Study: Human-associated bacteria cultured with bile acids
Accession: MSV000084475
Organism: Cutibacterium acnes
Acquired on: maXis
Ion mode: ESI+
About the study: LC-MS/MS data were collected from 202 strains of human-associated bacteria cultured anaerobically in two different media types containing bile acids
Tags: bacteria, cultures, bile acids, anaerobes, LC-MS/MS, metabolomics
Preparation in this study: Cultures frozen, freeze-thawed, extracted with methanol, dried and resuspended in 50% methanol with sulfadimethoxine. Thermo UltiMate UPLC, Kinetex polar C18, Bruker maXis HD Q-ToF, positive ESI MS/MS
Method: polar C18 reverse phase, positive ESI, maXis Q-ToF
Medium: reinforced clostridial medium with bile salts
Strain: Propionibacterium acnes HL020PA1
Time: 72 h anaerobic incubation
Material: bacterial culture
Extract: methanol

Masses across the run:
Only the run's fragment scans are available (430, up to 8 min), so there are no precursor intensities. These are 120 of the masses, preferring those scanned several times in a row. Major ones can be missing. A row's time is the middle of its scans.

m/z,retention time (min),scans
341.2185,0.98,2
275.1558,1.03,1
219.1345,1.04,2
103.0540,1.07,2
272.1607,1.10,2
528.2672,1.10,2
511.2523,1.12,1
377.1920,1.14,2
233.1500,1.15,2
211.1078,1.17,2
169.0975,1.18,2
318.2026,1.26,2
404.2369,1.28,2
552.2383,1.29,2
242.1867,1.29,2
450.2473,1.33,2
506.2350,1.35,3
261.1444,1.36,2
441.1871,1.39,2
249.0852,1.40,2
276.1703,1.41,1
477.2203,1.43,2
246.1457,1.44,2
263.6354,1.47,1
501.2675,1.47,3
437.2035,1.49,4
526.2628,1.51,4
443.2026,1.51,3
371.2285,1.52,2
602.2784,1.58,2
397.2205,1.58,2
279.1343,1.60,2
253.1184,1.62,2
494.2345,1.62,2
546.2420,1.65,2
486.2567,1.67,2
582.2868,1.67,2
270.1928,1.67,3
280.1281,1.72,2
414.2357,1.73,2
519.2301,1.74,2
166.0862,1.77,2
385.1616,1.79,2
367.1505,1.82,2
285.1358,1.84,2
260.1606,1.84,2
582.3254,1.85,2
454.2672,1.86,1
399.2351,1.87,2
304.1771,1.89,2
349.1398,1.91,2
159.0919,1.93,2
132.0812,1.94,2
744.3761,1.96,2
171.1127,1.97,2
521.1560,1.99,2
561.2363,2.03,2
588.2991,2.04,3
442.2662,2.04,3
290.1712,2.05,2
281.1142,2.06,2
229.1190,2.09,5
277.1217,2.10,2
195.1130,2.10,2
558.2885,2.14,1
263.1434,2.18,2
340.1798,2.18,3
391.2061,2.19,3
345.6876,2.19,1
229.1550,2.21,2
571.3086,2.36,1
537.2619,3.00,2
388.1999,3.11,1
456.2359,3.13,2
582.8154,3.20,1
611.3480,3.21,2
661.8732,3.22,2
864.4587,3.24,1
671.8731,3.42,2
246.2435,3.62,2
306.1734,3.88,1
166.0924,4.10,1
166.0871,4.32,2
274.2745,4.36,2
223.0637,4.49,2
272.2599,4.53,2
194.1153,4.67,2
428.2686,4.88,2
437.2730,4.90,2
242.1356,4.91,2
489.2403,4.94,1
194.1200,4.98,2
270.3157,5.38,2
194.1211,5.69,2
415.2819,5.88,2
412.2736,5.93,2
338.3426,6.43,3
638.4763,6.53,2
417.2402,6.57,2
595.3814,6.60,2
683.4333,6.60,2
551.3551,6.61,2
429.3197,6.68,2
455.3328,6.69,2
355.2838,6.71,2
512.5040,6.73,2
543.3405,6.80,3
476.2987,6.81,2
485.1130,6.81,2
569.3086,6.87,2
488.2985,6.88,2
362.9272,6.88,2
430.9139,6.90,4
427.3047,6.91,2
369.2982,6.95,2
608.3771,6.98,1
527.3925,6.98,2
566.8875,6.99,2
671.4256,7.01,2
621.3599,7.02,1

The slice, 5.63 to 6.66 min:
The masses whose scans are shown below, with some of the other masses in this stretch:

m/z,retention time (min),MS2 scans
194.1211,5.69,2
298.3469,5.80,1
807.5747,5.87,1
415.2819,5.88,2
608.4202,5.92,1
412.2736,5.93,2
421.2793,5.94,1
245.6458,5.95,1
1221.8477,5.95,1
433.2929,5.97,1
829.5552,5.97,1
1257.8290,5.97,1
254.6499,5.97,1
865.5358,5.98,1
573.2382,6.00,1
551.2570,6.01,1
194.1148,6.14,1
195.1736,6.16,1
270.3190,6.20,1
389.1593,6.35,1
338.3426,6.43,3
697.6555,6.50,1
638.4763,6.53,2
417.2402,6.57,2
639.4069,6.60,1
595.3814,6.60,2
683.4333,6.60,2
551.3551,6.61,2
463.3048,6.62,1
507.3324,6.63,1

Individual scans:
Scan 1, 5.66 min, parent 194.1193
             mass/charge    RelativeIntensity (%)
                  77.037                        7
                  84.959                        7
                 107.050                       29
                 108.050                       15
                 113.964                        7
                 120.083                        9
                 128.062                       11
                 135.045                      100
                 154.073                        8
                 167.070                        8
Mass differences fit C3H9N to 135.045. Fragments with one fitting formula: 107.050 C7H7O+. No confident formula. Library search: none.

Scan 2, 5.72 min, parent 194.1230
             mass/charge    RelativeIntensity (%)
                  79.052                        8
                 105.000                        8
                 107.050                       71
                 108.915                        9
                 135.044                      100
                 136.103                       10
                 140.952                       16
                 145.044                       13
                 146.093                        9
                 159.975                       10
No confident formula. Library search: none.

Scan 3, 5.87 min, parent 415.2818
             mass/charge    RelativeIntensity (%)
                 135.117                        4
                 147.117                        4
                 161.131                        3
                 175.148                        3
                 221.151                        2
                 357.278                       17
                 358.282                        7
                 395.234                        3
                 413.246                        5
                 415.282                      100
Tentatively Deoxycholic acid, CC(CCC(=O)O)C1CCC2C3CCC4CC(O)CCC4(C)C3CC(O)C12C or a related isomer (C24H40O4, [M+Na]+). (p = 0.56). Likely class: Steroids and steroid derivatives.
Possible structures for C24H40O4 [M+Na]+ (probability):
Deoxycholic acid, CC(CCC(=O)O)C1CCC2C3CCC4CC(O)CCC4(C)C3CC(O)C12C, p=26%
1beta,3alpha-Dihydroxy-5beta-cholan-24-oic Acid, CC(CCC(=O)O)C1CCC2C3CCC4CC(O)CC(O)C4(C)C3CCC12C, p=4%
CC(CCC(=O)O)C1CCC2C1C(C)CC1C2C(O)CC2CC(O)CCC21C, p=4%
ChenoDeoxyCholic acid, CC(CCC(=O)O)C1CCC2C3C(O)CC4CC(O)CCC4(C)C3CCC12C, p=4%
Hyodeoxycholic acid, CC(CCC(=O)O)C1CCC2C3CC(O)C4CC(O)CCC4(C)C3CCC12C, p=4%
other, p=58%
Peak formulas, by exact mass:
415.282 C24H40NaO4+ (precursor)
221.151 C12H22NaO2+
175.148 C13H19+
147.117 C11H15+
135.117 C10H15+

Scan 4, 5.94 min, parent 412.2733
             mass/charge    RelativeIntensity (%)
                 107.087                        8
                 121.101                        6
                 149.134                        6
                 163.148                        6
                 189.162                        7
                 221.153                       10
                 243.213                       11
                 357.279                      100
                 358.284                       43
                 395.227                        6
Fragments with one fitting formula: 163.148 C12H19+, 121.101 C9H13+. No confident formula. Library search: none.

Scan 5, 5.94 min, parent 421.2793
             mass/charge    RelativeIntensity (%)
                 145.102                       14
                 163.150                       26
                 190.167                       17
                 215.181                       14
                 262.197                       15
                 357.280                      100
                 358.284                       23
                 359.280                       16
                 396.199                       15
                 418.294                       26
No confident formula. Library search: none.

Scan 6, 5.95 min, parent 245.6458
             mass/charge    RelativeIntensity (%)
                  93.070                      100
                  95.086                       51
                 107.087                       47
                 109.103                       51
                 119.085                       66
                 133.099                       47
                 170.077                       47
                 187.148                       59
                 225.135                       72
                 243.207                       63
No confident formula. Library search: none.

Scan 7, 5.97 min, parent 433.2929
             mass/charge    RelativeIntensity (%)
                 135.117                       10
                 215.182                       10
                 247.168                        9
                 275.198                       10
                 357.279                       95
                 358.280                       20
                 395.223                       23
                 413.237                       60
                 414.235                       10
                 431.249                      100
The ion is C24H42NaO5+. This ion alone may not settle the call. Some main peaks are unassigned, so the spectrum may be mixed.

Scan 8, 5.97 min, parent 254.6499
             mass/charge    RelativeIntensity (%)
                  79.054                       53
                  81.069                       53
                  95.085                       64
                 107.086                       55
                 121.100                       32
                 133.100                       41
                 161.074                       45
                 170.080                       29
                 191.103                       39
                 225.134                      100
No confident formula. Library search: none.

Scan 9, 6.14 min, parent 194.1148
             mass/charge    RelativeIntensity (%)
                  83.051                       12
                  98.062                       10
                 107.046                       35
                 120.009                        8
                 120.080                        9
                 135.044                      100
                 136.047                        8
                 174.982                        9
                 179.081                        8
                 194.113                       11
Fragments with one fitting formula: 120.080 C8H10N+. No confident formula. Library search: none.

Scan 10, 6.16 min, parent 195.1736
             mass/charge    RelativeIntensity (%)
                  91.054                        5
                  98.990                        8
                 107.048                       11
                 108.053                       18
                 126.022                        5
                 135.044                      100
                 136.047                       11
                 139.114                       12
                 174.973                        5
The ion is C13H23O+. A better scan would help confirm this. Some main peaks are unassigned, so the spectrum may be mixed.

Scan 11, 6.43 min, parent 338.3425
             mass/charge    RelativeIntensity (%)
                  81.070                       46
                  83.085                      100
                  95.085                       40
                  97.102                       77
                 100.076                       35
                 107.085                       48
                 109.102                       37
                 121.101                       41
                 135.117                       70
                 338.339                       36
Ion C22H44NO+, likely [M+H]+ of C22H43NO; structure open. (p = 0.95). Likely class: Fatty Acyls.
Peak formulas, by exact mass:
338.339 C22H44NO+ (precursor)
135.117 C10H15+
121.101 C9H13+
109.102 C8H13+
107.085 C8H11+
100.076 C5H10NO+
95.085 C7H11+
83.085 C6H11+
81.070 C6H9+

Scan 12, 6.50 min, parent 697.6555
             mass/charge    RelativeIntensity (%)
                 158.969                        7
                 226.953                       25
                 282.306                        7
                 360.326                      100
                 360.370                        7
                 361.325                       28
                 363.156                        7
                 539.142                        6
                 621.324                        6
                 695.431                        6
Appears at about the same time as scan 11, and the two masses fit one molecule, C22H43NO, as [M+H]+ there and [2M+Na]+ here. So this ion is probably C44H86N2NaO2+.
Peak formulas, by exact mass:
360.326 C24H42NO+

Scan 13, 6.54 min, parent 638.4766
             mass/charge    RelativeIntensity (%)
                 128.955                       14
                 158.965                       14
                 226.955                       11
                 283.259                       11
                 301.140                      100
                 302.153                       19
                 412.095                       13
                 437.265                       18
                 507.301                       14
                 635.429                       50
Tentative composition C33H69NO8P+. A better scan would help confirm this.

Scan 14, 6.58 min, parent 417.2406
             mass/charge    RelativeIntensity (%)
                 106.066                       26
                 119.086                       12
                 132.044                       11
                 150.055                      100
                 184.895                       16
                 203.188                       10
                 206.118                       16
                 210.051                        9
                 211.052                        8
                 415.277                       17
Tentative composition C23H33N2O5+. A better scan would help confirm this. (p = 0.76).
Peak formulas, by exact mass:
206.118 C12H16NO2+
150.055 C8H8NO2+
132.044 C8H6NO+
119.086 C9H11+
106.066 C7H8N+

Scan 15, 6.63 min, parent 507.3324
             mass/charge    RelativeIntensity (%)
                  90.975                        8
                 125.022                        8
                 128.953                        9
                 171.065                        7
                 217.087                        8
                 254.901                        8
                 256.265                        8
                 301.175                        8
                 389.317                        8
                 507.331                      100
Tentative composition C29H47O7+. A better scan would help confirm this.

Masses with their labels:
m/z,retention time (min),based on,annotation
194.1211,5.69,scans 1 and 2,unknown
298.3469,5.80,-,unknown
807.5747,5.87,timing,probably [2M+Na]+ of the molecule that gives 415.2819 (tentatively Deoxycholic acid or an isomer)
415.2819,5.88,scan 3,"tentatively Deoxycholic acid or an isomer, C24H40O4 [M+Na]+"
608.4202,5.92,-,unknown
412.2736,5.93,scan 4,unknown
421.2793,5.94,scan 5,unknown
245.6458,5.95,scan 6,unknown
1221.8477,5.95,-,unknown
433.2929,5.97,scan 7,probably C24H42NaO5+ (the spectrum may be mixed)
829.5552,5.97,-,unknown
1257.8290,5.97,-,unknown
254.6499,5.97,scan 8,unknown
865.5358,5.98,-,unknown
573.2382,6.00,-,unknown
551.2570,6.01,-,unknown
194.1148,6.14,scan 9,unknown
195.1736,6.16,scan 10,probably C13H23O+ (the spectrum may be mixed)
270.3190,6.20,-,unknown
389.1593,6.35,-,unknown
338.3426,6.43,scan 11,probably C22H43NO [M+H]+
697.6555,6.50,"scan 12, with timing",probably [2M+Na]+ of the molecule that gives 338.3426 (C22H43NO)
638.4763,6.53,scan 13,tentatively C33H69NO8P+
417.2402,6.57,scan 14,tentatively C23H33N2O5+
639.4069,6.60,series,"probably an ethoxylated polymer, one of a series 44.026 Da apart in neutral mass"
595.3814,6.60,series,"probably an ethoxylated polymer, one of a series 44.026 Da apart in neutral mass"
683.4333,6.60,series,"probably an ethoxylated polymer, one of a series 44.026 Da apart in neutral mass"
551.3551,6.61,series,"probably an ethoxylated polymer, one of a series 44.026 Da apart in neutral mass"
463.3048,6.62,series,"probably an ethoxylated polymer, one of a series 44.026 Da apart in neutral mass"
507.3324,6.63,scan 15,"tentatively C29H47O7+, in a PEG-type series, so probably a contaminant"

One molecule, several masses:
- At 5.88 min, 2 masses probably come from one molecule, tentatively Deoxycholic acid or an isomer (C24H40O4): 415.2819 [M+Na]+ and 807.5747 [2M+Na]+.
- At 6.43 min, 2 masses probably come from one molecule, C22H43NO: 338.3426 [M+H]+ and 697.6555 [2M+Na]+.